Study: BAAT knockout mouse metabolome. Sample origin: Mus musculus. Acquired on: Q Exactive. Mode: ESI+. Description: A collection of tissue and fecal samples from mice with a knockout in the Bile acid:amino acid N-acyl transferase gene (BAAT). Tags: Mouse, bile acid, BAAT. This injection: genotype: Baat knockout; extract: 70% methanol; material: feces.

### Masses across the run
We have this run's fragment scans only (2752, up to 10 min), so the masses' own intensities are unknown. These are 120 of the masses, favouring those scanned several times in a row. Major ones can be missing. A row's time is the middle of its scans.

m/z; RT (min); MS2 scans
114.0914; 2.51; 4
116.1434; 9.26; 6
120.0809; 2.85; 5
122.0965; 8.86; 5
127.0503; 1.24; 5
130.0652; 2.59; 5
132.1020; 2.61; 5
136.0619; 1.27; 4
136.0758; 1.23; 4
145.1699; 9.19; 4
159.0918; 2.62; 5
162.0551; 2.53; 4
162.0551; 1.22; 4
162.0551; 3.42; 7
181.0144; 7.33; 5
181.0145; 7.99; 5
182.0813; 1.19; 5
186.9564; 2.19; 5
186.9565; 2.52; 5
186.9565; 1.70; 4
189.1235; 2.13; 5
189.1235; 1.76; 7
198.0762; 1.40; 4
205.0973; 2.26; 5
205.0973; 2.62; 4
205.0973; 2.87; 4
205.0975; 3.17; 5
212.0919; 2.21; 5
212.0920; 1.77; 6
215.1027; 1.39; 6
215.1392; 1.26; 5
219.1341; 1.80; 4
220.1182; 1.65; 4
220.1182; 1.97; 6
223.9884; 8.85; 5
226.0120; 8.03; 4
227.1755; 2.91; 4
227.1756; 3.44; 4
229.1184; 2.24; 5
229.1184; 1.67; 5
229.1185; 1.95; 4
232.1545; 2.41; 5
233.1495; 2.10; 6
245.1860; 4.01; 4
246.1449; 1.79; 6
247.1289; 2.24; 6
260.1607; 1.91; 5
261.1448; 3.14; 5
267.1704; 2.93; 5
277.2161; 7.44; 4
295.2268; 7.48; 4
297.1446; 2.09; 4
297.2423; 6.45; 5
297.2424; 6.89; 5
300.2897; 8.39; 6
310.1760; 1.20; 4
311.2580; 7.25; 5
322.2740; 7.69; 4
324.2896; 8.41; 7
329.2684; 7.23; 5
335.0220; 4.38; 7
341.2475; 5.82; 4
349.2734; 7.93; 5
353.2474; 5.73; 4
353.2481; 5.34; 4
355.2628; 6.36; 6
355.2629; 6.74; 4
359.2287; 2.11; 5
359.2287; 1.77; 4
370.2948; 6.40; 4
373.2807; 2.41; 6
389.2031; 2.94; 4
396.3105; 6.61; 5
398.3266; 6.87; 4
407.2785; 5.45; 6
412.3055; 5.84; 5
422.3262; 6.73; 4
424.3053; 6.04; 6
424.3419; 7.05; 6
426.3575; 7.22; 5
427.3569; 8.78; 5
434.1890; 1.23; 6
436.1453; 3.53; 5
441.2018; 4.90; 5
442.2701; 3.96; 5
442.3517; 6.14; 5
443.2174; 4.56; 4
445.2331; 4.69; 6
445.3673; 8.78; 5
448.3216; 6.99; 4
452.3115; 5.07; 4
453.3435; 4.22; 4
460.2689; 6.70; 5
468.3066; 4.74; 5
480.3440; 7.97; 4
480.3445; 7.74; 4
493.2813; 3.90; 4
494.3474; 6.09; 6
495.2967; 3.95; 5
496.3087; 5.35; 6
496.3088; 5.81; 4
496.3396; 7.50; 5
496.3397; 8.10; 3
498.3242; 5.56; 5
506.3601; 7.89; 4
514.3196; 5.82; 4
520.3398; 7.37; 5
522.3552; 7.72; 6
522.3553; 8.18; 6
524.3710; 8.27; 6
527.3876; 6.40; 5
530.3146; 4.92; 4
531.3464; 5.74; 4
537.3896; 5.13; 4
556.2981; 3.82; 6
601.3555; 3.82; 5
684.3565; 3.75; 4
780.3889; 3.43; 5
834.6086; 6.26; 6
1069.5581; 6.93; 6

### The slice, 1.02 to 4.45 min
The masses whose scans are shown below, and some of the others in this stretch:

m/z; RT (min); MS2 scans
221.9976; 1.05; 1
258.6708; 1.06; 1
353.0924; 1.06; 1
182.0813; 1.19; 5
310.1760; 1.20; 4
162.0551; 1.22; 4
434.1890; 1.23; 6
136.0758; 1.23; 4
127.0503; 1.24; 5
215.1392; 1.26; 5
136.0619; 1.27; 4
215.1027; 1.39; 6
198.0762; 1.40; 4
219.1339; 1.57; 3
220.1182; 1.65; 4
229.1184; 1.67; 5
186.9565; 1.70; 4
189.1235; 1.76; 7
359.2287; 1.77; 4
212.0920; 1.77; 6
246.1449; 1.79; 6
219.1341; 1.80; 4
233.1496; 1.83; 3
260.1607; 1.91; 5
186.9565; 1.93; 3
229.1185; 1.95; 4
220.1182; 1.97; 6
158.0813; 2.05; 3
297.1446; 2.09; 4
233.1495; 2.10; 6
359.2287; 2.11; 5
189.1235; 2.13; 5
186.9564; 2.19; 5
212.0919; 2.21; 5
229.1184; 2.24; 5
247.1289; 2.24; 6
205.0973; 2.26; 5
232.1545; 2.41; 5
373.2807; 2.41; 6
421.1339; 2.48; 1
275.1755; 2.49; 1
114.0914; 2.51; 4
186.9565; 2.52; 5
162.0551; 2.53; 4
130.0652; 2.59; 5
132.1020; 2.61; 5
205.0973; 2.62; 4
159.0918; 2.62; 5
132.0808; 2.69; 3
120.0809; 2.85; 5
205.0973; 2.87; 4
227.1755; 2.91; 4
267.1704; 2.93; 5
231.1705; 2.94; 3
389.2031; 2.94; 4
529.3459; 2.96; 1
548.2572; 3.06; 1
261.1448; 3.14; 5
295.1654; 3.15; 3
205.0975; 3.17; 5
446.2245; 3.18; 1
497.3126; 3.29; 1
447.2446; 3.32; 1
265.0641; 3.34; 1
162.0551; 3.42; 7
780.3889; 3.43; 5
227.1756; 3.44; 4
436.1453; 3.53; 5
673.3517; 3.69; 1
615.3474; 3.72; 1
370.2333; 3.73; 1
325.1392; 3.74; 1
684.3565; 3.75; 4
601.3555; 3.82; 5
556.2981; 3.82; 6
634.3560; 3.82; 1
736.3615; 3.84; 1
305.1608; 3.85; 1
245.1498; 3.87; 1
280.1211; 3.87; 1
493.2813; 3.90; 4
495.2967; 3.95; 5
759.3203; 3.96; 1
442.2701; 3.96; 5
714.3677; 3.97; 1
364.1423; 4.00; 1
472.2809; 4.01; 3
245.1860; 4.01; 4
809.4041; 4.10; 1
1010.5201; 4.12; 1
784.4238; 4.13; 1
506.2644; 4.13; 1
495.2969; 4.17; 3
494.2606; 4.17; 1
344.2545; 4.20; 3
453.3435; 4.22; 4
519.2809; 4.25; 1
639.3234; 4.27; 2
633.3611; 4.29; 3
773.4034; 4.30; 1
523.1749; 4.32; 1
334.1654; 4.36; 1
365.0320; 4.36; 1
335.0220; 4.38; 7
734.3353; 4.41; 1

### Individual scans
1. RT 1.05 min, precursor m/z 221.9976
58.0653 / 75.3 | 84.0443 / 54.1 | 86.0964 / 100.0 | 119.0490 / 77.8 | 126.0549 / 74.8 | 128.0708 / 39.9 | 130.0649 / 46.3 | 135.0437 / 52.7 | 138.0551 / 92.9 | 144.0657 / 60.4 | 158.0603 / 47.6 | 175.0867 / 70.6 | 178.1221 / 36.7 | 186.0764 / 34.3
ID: Not annotated.

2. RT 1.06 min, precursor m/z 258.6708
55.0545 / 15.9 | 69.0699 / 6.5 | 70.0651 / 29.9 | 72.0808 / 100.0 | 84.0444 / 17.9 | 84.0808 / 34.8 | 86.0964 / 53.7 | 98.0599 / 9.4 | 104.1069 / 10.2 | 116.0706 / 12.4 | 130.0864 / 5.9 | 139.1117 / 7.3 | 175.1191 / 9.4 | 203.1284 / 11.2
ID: By mass alone: 55.0545 C4H7+.

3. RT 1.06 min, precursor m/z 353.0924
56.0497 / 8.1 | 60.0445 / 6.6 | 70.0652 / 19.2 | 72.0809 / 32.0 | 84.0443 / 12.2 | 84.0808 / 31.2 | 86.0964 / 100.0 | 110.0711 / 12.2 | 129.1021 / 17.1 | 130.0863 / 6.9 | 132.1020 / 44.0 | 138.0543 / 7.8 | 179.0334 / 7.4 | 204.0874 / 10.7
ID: By mass alone: 132.1020 C6H14NO2+, 130.0863 C6H12NO2+, 129.1021 C6H13N2O+, 110.0711 C5H8N3+, 86.0964 C5H12N+, 84.0808 C5H10N+, 84.0443 C4H6NO+, 72.0809 C4H10N+, 70.0652 C4H8N+, 60.0445 C2H6NO+, 56.0497 C3H6N+.

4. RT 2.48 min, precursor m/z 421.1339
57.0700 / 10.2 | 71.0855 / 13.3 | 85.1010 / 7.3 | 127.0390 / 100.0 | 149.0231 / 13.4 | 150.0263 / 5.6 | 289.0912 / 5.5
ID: Ion C17H25O12+, likely [M+H]+ of C17H24O12; structure open.
Structure candidates for C17H24O12 [M+H]+, most likely first:
Cc1occc(=O)c1OC1OC(COC2OCC(O)(CO)C2O)C(O)C(O)C1O: 10%
Cc1oc(=O)ccc1OC1OC(COC2OCC(O)(CO)C2O)C(O)C(O)C1O: 5%
other: 85%
Peak formulas, by exact mass:
57.0700 = C4H9+
71.0855 = C5H11+
85.1010 = C6H13+
127.0390 = C6H7O3+
149.0231 = C8H5O3+
289.0912 = C12H17O8+

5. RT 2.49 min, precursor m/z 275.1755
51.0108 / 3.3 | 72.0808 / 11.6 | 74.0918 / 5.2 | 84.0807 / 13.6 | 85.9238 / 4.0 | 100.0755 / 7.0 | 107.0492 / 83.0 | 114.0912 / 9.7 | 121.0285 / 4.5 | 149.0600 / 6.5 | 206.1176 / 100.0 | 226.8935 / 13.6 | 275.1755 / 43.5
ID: Tentative composition C16H23N2O2+.
Peak formulas, by exact mass:
72.0808 = C4H10N+
84.0807 = C5H10N+
100.0755 = C5H10NO+
107.0492 = C7H7O+
114.0912 = C6H12NO+
121.0285 = C7H5O2+
149.0600 = C9H9O2+
206.1176 = C12H16NO2+
275.1755 = C16H23N2O2+ precursor

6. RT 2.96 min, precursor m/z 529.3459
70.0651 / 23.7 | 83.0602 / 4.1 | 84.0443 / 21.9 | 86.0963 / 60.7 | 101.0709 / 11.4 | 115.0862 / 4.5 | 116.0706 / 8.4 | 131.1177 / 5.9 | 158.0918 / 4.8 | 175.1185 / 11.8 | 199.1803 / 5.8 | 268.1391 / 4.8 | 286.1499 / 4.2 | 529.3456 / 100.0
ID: Ion C23H45N8O6+, likely [M+H]+ of C23H44N8O6; structure open. Likely class: Polypeptides.
Peak formulas, by exact mass:
70.0651 = C4H8N+
83.0602 = C4H7N2+
84.0443 = C4H6NO+
86.0963 = C5H12N+
101.0709 = C4H9N2O+
115.0862 = C5H11N2O+
116.0706 = C5H10NO2+
131.1177 = C6H15N2O+
158.0918 = C6H12N3O2+
175.1185 = C6H15N4O2+
199.1803 = C11H23N2O+
529.3456 = C23H45N8O6+ precursor

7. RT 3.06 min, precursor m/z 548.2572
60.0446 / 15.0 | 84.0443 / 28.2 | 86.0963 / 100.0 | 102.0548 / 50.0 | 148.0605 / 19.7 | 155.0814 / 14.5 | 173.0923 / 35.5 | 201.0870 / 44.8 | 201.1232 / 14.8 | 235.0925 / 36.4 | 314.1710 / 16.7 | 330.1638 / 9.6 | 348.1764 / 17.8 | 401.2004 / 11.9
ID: Ion C22H38N5O11+, likely [M+H]+ of C22H37N5O11; structure open.
Peak formulas, by exact mass:
60.0446 = C2H6NO+
84.0443 = C4H6NO+
86.0963 = C5H12N+
102.0548 = C4H8NO2+
148.0605 = C5H10NO4+
155.0814 = C7H11N2O2+
173.0923 = C7H13N2O3+
201.0870 = C8H13N2O4+
201.1232 = C9H17N2O3+
235.0925 = C8H15N2O6+
314.1710 = C14H24N3O5+
348.1764 = C14H26N3O7+

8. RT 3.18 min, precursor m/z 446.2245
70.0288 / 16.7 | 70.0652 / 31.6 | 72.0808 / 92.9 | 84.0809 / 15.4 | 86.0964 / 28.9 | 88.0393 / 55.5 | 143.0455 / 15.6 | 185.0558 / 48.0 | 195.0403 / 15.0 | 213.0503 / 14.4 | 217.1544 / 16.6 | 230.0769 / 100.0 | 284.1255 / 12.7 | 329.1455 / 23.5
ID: Ion C18H32N5O8+, likely [M+H]+ of C18H31N5O8; structure open.
Structure candidates for C18H31N5O8 [M+H]+, most likely first:
CC(C)C(NC(=O)C(NC(=O)C(CC(N)=O)NC(=O)C(N)CC(=O)O)C(C)C)C(=O)O (in silico): 18%
other: 82%
Peak formulas, by exact mass:
70.0288 = C3H4NO+
70.0652 = C4H8N+
72.0808 = C4H10N+
84.0809 = C5H10N+
86.0964 = C5H12N+
88.0393 = C3H6NO2+
143.0455 = C5H7N2O3+
185.0558 = C7H9N2O4+
195.0403 = C8H7N2O4+
213.0503 = C8H9N2O5+
217.1544 = C10H21N2O3+
230.0769 = C8H12N3O5+
284.1255 = C14H20O6+•
329.1455 = C13H21N4O6+

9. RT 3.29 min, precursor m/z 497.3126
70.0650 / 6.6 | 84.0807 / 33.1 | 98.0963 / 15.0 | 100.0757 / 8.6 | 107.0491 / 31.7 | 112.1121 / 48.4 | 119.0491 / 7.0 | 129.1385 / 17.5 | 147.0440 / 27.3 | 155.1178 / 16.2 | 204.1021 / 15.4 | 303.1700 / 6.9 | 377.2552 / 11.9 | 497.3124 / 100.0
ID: Ion C28H41N4O4+, likely [M+H]+ of C28H40N4O4; structure open.
Structure candidates for C28H40N4O4 [M+H]+, most likely first:
O=C1CC(c2ccc(O)cc2)NCCCNCCCCN(C(=O)CCc2ccc(O)cc2)CCCN1 (in silico): 20%
other: 80%
Peak formulas, by exact mass:
70.0650 = C4H8N+
84.0807 = C5H10N+
98.0963 = C6H12N+
100.0757 = C5H10NO+
107.0491 = C7H7O+
112.1121 = C7H14N+
119.0491 = C8H7O+
129.1385 = C7H17N2+
147.0440 = C9H7O2+
155.1178 = C8H15N2O+
204.1021 = C12H14NO2+
303.1700 = C17H23N2O3+
377.2552 = C20H33N4O3+
497.3124 = C28H41N4O4+ precursor

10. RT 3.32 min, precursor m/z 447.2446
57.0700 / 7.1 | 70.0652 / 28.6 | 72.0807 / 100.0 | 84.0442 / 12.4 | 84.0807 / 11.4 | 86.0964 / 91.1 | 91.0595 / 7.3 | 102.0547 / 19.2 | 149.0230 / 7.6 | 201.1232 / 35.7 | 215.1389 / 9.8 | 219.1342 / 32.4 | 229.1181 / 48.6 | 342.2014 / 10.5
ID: Ion C19H35N4O8+, likely [M+H]+ of C19H34N4O8; structure open.
Structure candidates for C19H34N4O8 [M+H]+, most likely first:
CCC(C)C(NC(=O)C(CCC(=O)O)NC(=O)C(N)C(C)C)C(=O)NC(CO)C(=O)O (in silico): 16%
other: 84%
Peak formulas, by exact mass:
57.0700 = C4H9+
70.0652 = C4H8N+
72.0807 = C4H10N+
84.0442 = C4H6NO+
84.0807 = C5H10N+
86.0964 = C5H12N+
102.0547 = C4H8NO2+
149.0230 = C8H5O3+
201.1232 = C9H17N2O3+
215.1389 = C10H19N2O3+
219.1342 = C9H19N2O4+
229.1181 = C10H17N2O4+
342.2014 = C16H28N3O5+

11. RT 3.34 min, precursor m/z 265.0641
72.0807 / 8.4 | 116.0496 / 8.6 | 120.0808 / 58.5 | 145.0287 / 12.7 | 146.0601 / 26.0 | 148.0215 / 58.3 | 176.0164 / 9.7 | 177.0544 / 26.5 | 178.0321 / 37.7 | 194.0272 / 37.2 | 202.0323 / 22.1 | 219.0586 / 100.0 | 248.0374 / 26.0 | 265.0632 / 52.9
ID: Ion C12H13N2O3S+, likely [M+H]+ of C12H12N2O3S; structure open.
Structure candidates for C12H12N2O3S [M+H]+, most likely first:
NC(CSc1[nH]c2ccccc2c1C=O)C(=O)O (in silico): 7%
NC(CSc1cc[n+]([O-])c2ccccc12)C(=O)O: 4%
NC(CSc1cc(O)cc2cccnc12)C(=O)O (in silico): 4%
other: 85%
Peak formulas, by exact mass:
116.0496 = C8H6N+
120.0808 = C8H10N+
145.0287 = C9H5O2+
146.0601 = C9H8NO+
148.0215 = C8H6NS+
176.0164 = C9H6NOS+
177.0544 = C10H9O3+
178.0321 = C9H8NOS+
194.0272 = C9H8NO2S+
202.0323 = C11H8NOS+
219.0586 = C11H11N2OS+
248.0374 = C12H10NO3S+
265.0632 = C12H13N2O3S+ precursor

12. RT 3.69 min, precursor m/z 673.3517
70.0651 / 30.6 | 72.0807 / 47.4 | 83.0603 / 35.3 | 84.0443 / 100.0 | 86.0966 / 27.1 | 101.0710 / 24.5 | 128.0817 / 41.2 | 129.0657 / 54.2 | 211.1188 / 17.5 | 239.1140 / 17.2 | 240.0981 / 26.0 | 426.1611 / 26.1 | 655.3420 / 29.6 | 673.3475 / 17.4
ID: Ion C28H49N8O11+, likely [M+H]+ of C28H48N8O11; structure open.
Peak formulas, by exact mass:
70.0651 = C4H8N+
72.0807 = C4H10N+
83.0603 = C4H7N2+
84.0443 = C4H6NO+
86.0966 = C5H12N+
101.0710 = C4H9N2O+
128.0817 = C5H10N3O+
129.0657 = C5H9N2O2+
211.1188 = C9H15N4O2+
239.1140 = C10H15N4O3+
240.0981 = C10H14N3O4+
426.1611 = C17H24N5O8+
655.3420 = C28H47N8O10+
673.3475 = C28H49N8O11+ precursor

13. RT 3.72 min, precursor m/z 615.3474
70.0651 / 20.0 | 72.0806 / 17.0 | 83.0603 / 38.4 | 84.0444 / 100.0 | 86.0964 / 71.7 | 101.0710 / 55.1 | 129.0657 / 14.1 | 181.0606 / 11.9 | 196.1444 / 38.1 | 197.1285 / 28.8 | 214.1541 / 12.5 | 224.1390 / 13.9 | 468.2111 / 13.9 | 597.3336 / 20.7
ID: Ion C26H47N8O9+, likely [M+H]+ of C26H46N8O9; structure open.
Peak formulas, by exact mass:
70.0651 = C4H8N+
72.0806 = C4H10N+
83.0603 = C4H7N2+
84.0444 = C4H6NO+
86.0964 = C5H12N+
101.0710 = C4H9N2O+
129.0657 = C5H9N2O2+
181.0606 = C8H9N2O3+
196.1444 = C10H18N3O+
197.1285 = C10H17N2O2+
214.1541 = C10H20N3O2+
224.1390 = C11H18N3O2+
597.3336 = C26H45N8O8+

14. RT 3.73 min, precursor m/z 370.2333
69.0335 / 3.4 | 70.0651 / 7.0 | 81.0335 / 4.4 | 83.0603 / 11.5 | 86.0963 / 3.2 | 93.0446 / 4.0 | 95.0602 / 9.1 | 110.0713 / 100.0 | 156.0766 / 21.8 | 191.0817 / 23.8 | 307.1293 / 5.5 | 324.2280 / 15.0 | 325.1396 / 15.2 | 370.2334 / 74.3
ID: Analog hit: *NC(Cc1ncc[nH]1)C(=O)O with * = one 12:1 acyl chain | [M+H]+ | delta +34.0055 | +H2O2. Likely C18H31N3O5, observed as [M+H]+. Treat the relationship as a lead only.
Peak formulas, by exact mass:
83.0603 = C4H7N2+
93.0446 = C5H5N2+
95.0602 = C5H7N2+
110.0713 = C5H8N3+
156.0766 = C6H10N3O2+
191.0817 = C10H11N2O2+
324.2280 = C17H30N3O3+
370.2334 = C18H32N3O5+ precursor

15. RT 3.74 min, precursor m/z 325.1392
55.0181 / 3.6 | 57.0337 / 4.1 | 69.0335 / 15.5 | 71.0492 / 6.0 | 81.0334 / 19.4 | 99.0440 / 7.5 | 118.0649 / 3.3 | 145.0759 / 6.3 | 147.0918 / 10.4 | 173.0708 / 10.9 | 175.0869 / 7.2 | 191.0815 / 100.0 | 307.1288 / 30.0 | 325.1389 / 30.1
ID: Composition C15H21N2O6+; not identified further. Likely class: Diazanaphthalenes.
Peak formulas, by exact mass:
57.0337 = C3H5O+
69.0335 = C4H5O+
71.0492 = C4H7O+
81.0334 = C5H5O+
99.0440 = C5H7O2+
145.0759 = C9H9N2+
147.0918 = C9H11N2+
173.0708 = C10H9N2O+
175.0869 = C10H11N2O+
191.0815 = C10H11N2O2+
307.1288 = C15H19N2O5+
325.1389 = C15H21N2O6+ precursor

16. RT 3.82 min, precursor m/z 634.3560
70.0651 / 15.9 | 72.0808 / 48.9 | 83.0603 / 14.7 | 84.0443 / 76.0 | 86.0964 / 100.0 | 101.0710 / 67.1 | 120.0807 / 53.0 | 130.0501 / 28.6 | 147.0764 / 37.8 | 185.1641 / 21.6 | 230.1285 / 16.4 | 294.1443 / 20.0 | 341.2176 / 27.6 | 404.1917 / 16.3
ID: Ion C30H48N7O8+, likely [M+H]+ of C30H47N7O8; structure open. Likely class: Polypeptides.
Structure candidates for C30H47N7O8 [M+H]+, most likely first:
CCC(C)C(N)C(=O)NC(C(=O)NC(CCC(N)=O)C(=O)NC(Cc1ccccc1)C(=O)NC(CCC(N)=O)C(=O)O)C(C)C (in silico): 21%
other: 79%
Peak formulas, by exact mass:
70.0651 = C4H8N+
72.0808 = C4H10N+
83.0603 = C4H7N2+
84.0443 = C4H6NO+
86.0964 = C5H12N+
101.0710 = C4H9N2O+
120.0807 = C8H10N+
130.0501 = C5H8NO3+
147.0764 = C5H11N2O3+
185.1641 = C10H21N2O+
230.1285 = C13H16N3O+
294.1443 = C14H20N3O4+
404.1917 = C19H26N5O5+

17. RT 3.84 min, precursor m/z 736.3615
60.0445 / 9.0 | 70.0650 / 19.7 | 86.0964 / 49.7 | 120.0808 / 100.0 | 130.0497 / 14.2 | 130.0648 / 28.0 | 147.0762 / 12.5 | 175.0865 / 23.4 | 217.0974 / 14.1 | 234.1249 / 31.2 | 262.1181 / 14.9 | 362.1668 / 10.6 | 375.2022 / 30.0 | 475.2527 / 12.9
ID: Ion C32H50N9O11+, likely [M+H]+ of C32H49N9O11; structure open.
Peak formulas, by exact mass:
60.0445 = C2H6NO+
70.0650 = C4H8N+
86.0964 = C5H12N+
120.0808 = C8H10N+
130.0497 = C5H8NO3+
130.0648 = C9H8N+
147.0762 = C5H11N2O3+
175.0865 = C10H11N2O+
217.0974 = C12H13N2O2+
234.1249 = C14H18O3+•
262.1181 = C13H16N3O3+

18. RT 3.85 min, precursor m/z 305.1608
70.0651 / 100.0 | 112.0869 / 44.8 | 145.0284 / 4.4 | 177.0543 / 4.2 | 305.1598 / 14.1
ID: Tentative composition C15H21N4O3+.
Structure candidates for C15H20N4O3 [M+H]+, most likely first:
COc1cc(C=CC(=O)NC2CCCN2C(=N)N)ccc1O (in silico): 13%
other: 87%
Peak formulas, by exact mass:
70.0651 = C4H8N+
112.0869 = C5H10N3+
145.0284 = C9H5O2+
177.0543 = C10H9O3+
305.1598 = C15H21N4O3+ precursor

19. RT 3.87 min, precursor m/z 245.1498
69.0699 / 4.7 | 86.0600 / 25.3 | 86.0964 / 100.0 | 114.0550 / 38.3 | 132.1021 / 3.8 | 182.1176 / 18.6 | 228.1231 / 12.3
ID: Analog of gamma-Glutamylleucine (CC(C)CC(NC(=O)CCC(N)C(=O)O)C(=O)O); mass difference -15.9949, -O. Formula C11H20N2O4, [M+H]+. The formula is firmer than the structure.
Peak formulas, by exact mass:
86.0600 = C4H8NO+
86.0964 = C5H12N+
114.0550 = C5H8NO2+
132.1021 = C6H14NO2+
182.1176 = C10H16NO2+
228.1231 = C11H18NO4+

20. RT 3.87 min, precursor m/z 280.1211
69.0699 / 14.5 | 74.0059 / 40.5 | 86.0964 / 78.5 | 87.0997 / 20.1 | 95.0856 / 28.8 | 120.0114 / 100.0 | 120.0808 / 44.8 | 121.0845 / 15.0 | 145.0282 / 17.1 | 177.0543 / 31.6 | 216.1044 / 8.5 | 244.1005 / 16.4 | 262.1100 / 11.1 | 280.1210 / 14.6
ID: Ion C11H22NO5S+, likely [M+H]+ of C11H21NO5S; structure open.
Structure candidates for C11H21NO5S [M+H]+, most likely first:
CCCCCC(O)C(SCC(N)C(=O)O)C(=O)O (in silico): 12%
CCCCCC(SCC(N)C(=O)O)C(O)C(=O)O (in silico): 3%
other: 85%
Peak formulas, by exact mass:
69.0699 = C5H9+
74.0059 = C2H4NS+
86.0964 = C5H12N+
95.0856 = C7H11+
120.0114 = C3H6NO2S+
120.0808 = C8H10N+
145.0282 = C9H5O2+
216.1044 = C10H18NO2S+
244.1005 = C11H18NO3S+
262.1100 = C11H20NO4S+
280.1210 = C11H22NO5S+ precursor

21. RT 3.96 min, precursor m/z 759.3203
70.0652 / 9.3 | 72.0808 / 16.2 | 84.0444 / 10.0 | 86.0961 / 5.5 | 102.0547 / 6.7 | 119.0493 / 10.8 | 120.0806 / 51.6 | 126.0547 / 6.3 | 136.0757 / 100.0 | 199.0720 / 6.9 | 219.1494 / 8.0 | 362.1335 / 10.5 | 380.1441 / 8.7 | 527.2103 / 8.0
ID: By mass alone: 136.0757 C8H10NO+, 126.0547 C6H8NO2+, 120.0806 C8H10N+, 102.0547 C4H8NO2+, 86.0961 C5H12N+, 84.0444 C4H6NO+, 72.0808 C4H10N+, 70.0652 C4H8N+.

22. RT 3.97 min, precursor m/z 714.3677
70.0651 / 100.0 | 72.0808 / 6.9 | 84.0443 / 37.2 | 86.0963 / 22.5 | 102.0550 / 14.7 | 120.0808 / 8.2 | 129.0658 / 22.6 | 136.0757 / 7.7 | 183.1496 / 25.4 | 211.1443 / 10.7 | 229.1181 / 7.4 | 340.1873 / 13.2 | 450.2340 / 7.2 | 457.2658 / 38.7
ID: Ion C31H52N7O12+, likely [M+H]+ of C31H51N7O12; structure open.
Peak formulas, by exact mass:
70.0651 = C4H8N+
72.0808 = C4H10N+
84.0443 = C4H6NO+
86.0963 = C5H12N+
102.0550 = C4H8NO2+
120.0808 = C8H10N+
129.0658 = C5H9N2O2+
136.0757 = C8H10NO+
183.1496 = C10H19N2O+
211.1443 = C11H19N2O2+
229.1181 = C10H17N2O4+

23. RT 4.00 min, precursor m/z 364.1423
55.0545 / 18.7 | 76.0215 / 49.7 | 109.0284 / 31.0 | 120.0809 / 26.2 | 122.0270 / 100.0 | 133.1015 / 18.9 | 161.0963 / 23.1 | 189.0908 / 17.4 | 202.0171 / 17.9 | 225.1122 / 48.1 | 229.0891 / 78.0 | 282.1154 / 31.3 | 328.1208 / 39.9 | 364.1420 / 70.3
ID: Ion C15H26NO7S+, likely [M+H]+ of C15H25NO7S; structure open.
Peak formulas, by exact mass:
55.0545 = C4H7+
76.0215 = C2H6NS+
109.0284 = C6H5O2+
120.0809 = C8H10N+
122.0270 = C3H8NO2S+
133.1015 = C10H13+
161.0963 = C11H13O+
189.0908 = C12H13O2+
202.0171 = C7H8NO4S+
225.1122 = C12H17O4+
229.0891 = C11H17O3S+
282.1154 = C14H20NO3S+
328.1208 = C15H22NO5S+
364.1420 = C15H26NO7S+ precursor

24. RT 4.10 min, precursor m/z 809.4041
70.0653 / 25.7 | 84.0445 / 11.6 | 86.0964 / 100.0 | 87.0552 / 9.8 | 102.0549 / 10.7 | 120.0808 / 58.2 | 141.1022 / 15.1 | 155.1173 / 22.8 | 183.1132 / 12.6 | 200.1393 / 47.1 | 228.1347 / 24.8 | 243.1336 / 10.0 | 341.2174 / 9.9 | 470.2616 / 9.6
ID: Ion C36H57N8O13+, likely [M+H]+ of C36H56N8O13; structure open.
Peak formulas, by exact mass:
70.0653 = C4H8N+
84.0445 = C4H6NO+
86.0964 = C5H12N+
87.0552 = C3H7N2O+
102.0549 = C4H8NO2+
120.0808 = C8H10N+
141.1022 = C7H13N2O+
155.1173 = C8H15N2O+
183.1132 = C9H15N2O2+
200.1393 = C9H18N3O2+
228.1347 = C10H18N3O3+
243.1336 = C11H19N2O4+
470.2616 = C21H36N5O7+

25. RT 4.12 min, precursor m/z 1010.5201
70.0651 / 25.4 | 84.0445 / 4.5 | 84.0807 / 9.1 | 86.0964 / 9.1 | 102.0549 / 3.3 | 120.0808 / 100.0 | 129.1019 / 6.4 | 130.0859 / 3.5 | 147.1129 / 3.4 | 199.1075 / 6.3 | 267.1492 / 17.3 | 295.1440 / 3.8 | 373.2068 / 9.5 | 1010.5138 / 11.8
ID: Composition C49H72N9O14+; not identified further.
Peak formulas, by exact mass:
70.0651 = C4H8N+
84.0445 = C4H6NO+
84.0807 = C5H10N+
86.0964 = C5H12N+
120.0808 = C8H10N+
129.1019 = C6H13N2O+
199.1075 = C9H15N2O3+
267.1492 = C17H19N2O+
1010.5138 = C49H72N9O14+ precursor

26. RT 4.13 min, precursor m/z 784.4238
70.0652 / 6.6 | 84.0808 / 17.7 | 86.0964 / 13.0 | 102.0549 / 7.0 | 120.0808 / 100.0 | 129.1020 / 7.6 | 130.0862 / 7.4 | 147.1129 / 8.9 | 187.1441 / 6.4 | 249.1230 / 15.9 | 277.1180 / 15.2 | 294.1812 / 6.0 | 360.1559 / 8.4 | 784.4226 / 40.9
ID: Composition C39H58N7O10+; not identified further.
Peak formulas, by exact mass:
70.0652 = C4H8N+
84.0808 = C5H10N+
86.0964 = C5H12N+
102.0549 = C4H8NO2+
120.0808 = C8H10N+
129.1020 = C6H13N2O+
130.0862 = C6H12NO2+
147.1129 = C6H15N2O2+
187.1441 = C9H19N2O2+
249.1230 = C13H17N2O3+
277.1180 = C14H17N2O4+
294.1812 = C15H24N3O3+
784.4226 = C39H58N7O10+ precursor

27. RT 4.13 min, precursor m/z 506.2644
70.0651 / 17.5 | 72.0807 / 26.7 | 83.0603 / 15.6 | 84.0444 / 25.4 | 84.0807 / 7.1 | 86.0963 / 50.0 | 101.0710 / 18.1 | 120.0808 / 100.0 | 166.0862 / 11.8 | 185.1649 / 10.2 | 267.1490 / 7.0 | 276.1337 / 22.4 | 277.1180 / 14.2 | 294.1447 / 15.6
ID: Tentative composition C29H36N3O5+.
Peak formulas, by exact mass:
70.0651 = C4H8N+
72.0807 = C4H10N+
83.0603 = C4H7N2+
84.0444 = C4H6NO+
84.0807 = C5H10N+
86.0963 = C5H12N+
101.0710 = C4H9N2O+
120.0808 = C8H10N+
166.0862 = C9H12NO2+
185.1649 = C10H21N2O+
267.1490 = C17H19N2O+
276.1337 = C14H18N3O3+
277.1180 = C14H17N2O4+
294.1447 = C14H20N3O4+

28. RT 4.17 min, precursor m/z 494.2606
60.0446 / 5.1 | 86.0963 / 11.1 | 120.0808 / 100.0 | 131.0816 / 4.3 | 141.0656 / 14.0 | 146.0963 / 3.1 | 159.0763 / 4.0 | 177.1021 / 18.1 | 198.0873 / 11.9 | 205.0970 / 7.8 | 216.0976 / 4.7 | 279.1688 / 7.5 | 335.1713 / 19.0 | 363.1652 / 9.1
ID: Ion C23H36N5O7+, likely [M+H]+ of C23H35N5O7; structure open.
Peak formulas, by exact mass:
60.0446 = C2H6NO+
86.0963 = C5H12N+
120.0808 = C8H10N+
131.0816 = C5H11N2O2+
141.0656 = C6H9N2O2+
159.0763 = C6H11N2O3+
177.1021 = C10H13N2O+
198.0873 = C8H12N3O3+
205.0970 = C11H13N2O2+
216.0976 = C8H14N3O4+
335.1713 = C16H23N4O4+
363.1652 = C17H23N4O5+

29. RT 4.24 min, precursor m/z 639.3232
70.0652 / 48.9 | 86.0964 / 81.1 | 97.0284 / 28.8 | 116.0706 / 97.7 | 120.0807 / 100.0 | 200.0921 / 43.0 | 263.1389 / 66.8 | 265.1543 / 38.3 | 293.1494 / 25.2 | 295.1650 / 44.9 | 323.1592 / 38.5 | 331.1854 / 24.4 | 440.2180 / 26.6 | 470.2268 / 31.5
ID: Ion C30H47N4O11+, likely [M+H]+ of C30H46N4O11; structure open.
Structure candidates for C30H46N4O11 [M+H]+, most likely first:
CCC(C)C(NC(=O)C(NCC(=O)C(O)C(O)C(O)CO)C(C)O)C(=O)NC(Cc1ccccc1)C(=O)N1CCCC1C(=O)O (in silico): 22%
other: 78%
Peak formulas, by exact mass:
70.0652 = C4H8N+
86.0964 = C5H12N+
97.0284 = C5H5O2+
116.0706 = C5H10NO2+
120.0807 = C8H10N+
200.0921 = C9H14NO4+
263.1389 = C14H19N2O3+
265.1543 = C14H21N2O3+
293.1494 = C15H21N2O4+
295.1650 = C15H23N2O4+
323.1592 = C16H23N2O5+
331.1854 = C15H27N2O6+
440.2180 = C26H32O6+•
470.2268 = C22H34N2O9+•

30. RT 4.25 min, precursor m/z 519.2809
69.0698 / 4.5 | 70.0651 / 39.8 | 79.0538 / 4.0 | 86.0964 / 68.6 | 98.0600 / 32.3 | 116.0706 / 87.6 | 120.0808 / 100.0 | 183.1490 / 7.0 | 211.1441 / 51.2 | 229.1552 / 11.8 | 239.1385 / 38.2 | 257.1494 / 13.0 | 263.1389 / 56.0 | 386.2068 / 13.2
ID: Ion C26H39N4O7+, likely [M+H]+ of C26H38N4O7; structure open. Likely class: Carboxylic acids and derivatives.
Peak formulas, by exact mass:
69.0698 = C5H9+
70.0651 = C4H8N+
79.0538 = C6H7+
86.0964 = C5H12N+
98.0600 = C5H8NO+
116.0706 = C5H10NO2+
120.0808 = C8H10N+
183.1490 = C10H19N2O+
211.1441 = C11H19N2O2+
229.1552 = C11H21N2O3+
239.1385 = C12H19N2O3+
257.1494 = C12H21N2O4+
263.1389 = C14H19N2O3+
386.2068 = C21H28N3O4+

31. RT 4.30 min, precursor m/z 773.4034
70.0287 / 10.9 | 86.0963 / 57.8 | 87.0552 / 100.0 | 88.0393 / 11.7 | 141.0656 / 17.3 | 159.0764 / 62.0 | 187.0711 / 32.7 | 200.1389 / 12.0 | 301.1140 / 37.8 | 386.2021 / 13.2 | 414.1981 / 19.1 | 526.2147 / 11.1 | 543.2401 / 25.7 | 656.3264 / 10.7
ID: By mass alone: 159.0764 C6H11N2O3+, 141.0656 C6H9N2O2+, 88.0393 C3H6NO2+, 87.0552 C3H7N2O+, 86.0963 C5H12N+, 70.0287 C3H4NO+.

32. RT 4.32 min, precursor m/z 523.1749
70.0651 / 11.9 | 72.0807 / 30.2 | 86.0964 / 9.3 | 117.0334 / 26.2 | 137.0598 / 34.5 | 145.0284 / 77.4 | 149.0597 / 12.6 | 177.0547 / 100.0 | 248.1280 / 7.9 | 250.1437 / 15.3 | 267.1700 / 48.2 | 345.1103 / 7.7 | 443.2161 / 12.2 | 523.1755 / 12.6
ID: Ion C24H31N2O9S+, likely [M+H]+ of C24H30N2O9S; structure open.
Structure candidates for C24H30N2O9S [M+H]+, most likely first:
COc1cc(CCC(=O)NCCCCNC(=O)C=Cc2ccc(OS(=O)(=O)O)c(OC)c2)ccc1O (in silico): 18%
other: 82%
Peak formulas, by exact mass:
70.0651 = C4H8N+
72.0807 = C4H10N+
86.0964 = C5H12N+
117.0334 = C8H5O+
137.0598 = C8H9O2+
145.0284 = C9H5O2+
149.0597 = C9H9O2+
177.0547 = C10H9O3+
248.1280 = C14H18NO3+
250.1437 = C14H20NO3+
267.1700 = C14H23N2O3+
345.1103 = C14H21N2O6S+
443.2161 = C24H31N2O6+
523.1755 = C24H31N2O9S+ precursor

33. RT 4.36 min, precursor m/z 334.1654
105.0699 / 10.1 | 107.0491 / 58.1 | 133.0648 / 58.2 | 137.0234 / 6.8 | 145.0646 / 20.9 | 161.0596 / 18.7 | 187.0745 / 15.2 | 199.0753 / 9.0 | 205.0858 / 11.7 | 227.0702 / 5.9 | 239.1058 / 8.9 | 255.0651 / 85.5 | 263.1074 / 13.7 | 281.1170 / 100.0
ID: Tentative composition C18H24NO5+.
Peak formulas, by exact mass:
105.0699 = C8H9+
107.0491 = C7H7O+
133.0648 = C9H9O+
137.0234 = C7H5O3+
145.0646 = C10H9O+
161.0596 = C10H9O2+
187.0745 = C12H11O2+
199.0753 = C13H11O2+
205.0858 = C12H13O3+
239.1058 = C16H15O2+
263.1074 = C18H15O2+
281.1170 = C18H17O3+

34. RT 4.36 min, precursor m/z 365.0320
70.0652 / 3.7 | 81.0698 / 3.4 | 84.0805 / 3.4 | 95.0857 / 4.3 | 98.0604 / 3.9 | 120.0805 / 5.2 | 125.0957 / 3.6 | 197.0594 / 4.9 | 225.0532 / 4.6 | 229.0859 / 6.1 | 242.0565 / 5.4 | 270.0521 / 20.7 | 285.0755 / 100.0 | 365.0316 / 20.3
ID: Ion C16H13O8S+, likely [M+H]+ of C16H12O8S; structure open.
Structure candidates for C16H12O8S [M+H]+, most likely first:
COc1ccc(-c2coc3cc(O)ccc3c2=O)cc1OS(=O)(=O)O (in silico): 6%
COc1cc(-c2coc3cc(O)ccc3c2=O)ccc1OS(=O)(=O)O (in silico): 4%
COc1ccc(-c2coc3cc(OS(=O)(=O)O)ccc3c2=O)cc1O (in silico): 3%
other: 87%
Peak formulas, by exact mass:
197.0594 = C13H9O2+
229.0859 = C14H13O3+
270.0521 = C15H10O5+•
285.0755 = C16H13O5+
365.0316 = C16H13O8S+ precursor

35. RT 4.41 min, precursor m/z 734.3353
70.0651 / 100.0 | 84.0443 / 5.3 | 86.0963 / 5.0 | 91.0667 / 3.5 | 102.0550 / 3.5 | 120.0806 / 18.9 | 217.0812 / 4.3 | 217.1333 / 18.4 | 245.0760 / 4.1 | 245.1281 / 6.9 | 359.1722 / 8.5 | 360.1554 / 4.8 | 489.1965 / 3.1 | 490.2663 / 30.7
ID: Ion C33H48N7O12+, likely [M+H]+ of C33H47N7O12; structure open.
Peak formulas, by exact mass:
70.0651 = C4H8N+
84.0443 = C4H6NO+
86.0963 = C5H12N+
120.0806 = C8H10N+
217.0812 = C8H13N2O5+
217.1333 = C13H17N2O+
245.0760 = C9H13N2O6+
245.1281 = C14H17N2O2+
359.1722 = C18H23N4O4+

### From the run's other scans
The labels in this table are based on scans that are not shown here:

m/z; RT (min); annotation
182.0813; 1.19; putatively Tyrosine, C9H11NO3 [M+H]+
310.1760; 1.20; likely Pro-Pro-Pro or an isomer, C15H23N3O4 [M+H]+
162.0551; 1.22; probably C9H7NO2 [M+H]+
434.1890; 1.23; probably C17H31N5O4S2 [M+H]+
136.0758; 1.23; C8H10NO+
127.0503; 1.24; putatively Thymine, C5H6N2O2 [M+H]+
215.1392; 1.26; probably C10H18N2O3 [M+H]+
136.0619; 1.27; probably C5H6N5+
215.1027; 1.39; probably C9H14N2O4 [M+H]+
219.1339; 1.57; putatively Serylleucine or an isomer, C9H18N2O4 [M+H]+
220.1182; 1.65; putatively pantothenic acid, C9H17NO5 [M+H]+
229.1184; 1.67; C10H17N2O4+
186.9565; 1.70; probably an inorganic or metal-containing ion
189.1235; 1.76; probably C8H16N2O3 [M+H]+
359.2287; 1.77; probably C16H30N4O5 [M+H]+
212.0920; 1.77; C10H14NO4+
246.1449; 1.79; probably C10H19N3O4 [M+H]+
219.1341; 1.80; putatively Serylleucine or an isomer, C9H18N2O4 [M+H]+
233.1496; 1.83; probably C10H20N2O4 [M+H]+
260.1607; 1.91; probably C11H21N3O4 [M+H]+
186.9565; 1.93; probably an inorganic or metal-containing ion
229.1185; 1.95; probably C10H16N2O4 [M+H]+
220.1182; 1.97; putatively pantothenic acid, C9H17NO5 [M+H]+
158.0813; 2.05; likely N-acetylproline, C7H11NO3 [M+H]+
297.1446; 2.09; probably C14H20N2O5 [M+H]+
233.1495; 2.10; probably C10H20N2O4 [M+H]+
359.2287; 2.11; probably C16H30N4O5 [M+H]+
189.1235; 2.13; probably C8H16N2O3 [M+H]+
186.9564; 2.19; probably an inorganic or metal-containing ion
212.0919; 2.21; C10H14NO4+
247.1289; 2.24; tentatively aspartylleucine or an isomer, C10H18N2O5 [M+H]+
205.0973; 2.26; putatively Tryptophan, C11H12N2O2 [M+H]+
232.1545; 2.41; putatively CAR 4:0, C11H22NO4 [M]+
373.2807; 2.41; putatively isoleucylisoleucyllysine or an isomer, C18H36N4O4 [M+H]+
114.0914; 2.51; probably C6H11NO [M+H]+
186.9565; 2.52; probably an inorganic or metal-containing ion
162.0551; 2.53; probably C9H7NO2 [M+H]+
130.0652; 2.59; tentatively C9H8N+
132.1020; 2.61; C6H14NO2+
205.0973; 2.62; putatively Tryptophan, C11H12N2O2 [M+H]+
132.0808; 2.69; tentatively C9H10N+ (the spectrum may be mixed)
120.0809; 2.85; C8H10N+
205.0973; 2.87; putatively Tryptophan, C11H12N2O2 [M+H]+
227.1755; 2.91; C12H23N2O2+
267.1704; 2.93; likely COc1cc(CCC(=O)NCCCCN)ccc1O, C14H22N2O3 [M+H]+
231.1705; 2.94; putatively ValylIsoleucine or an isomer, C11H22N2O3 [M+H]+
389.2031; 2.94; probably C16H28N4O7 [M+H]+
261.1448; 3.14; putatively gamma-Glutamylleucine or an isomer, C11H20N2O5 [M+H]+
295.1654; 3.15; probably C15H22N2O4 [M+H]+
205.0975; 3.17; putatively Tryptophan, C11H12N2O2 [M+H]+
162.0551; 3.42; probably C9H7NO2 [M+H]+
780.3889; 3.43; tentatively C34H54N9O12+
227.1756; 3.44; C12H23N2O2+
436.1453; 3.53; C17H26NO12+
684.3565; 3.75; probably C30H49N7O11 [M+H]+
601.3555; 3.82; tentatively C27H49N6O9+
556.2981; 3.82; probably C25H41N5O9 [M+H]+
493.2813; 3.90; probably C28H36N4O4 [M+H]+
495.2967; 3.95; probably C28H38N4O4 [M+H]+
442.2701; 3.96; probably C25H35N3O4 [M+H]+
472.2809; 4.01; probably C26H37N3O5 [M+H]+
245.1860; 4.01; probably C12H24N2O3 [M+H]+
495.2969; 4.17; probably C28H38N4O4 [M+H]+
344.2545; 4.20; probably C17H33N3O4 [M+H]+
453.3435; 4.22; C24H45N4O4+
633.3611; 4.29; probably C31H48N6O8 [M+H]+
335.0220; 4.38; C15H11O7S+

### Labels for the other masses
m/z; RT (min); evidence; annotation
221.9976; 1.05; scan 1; unassigned
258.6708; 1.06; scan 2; unassigned
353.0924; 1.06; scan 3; unassigned
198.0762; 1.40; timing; probably [M+H-NH3]+ of the molecule that gives 215.1027 (C9H14N2O4)
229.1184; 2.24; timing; probably [M+H-H2O]+ of the molecule that gives 247.1289 (tentatively aspartylleucine or an isomer)
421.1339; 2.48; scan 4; probably C17H24O12 [M+H]+
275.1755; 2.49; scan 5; tentatively C16H23N2O2+
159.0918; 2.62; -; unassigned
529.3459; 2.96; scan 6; probably C23H44N8O6 [M+H]+
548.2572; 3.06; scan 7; probably C22H37N5O11 [M+H]+
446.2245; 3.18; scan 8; probably C18H31N5O8 [M+H]+
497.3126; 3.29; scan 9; probably C28H40N4O4 [M+H]+
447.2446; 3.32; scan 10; probably C19H34N4O8 [M+H]+
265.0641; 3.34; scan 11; probably C12H12N2O3S [M+H]+
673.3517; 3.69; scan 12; probably C28H48N8O11 [M+H]+
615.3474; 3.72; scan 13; probably C26H46N8O9 [M+H]+
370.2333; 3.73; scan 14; probably C18H31N3O5 [M+H]+
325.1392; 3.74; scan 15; C15H21N2O6+
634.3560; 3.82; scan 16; probably C30H47N7O8 [M+H]+
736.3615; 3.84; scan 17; probably C32H49N9O11 [M+H]+
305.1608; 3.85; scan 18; tentatively C15H21N4O3+
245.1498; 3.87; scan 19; probably C11H20N2O4 [M+H]+
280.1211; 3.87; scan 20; probably C11H21NO5S [M+H]+
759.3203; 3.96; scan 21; unassigned
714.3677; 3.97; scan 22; probably C31H51N7O12 [M+H]+
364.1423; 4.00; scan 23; probably C15H25NO7S [M+H]+
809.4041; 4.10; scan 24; probably C36H56N8O13 [M+H]+
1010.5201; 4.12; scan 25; C49H72N9O14+
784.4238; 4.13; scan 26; C39H58N7O10+
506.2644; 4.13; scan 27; tentatively C29H36N3O5+
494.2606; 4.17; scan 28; probably C23H35N5O7 [M+H]+
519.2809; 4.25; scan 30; probably C26H38N4O7 [M+H]+
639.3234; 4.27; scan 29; probably C30H46N4O11 [M+H]+
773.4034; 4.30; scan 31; unassigned
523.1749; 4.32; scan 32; probably C24H30N2O9S [M+H]+
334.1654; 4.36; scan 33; tentatively C18H24NO5+
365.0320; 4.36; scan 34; probably C16H12O8S [M+H]+
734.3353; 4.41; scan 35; probably C33H47N7O12 [M+H]+

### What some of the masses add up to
- At 1.39 min, 2 masses probably come from one molecule, C9H14N2O4: 215.1027 [M+H]+ and 198.0762 [M+H-NH3]+.
- At 2.24 min, 2 masses probably come from one molecule, tentatively aspartylleucine or an isomer (C10H18N2O5): 247.1289 [M+H]+ and 229.1184 [M+H-H2O]+.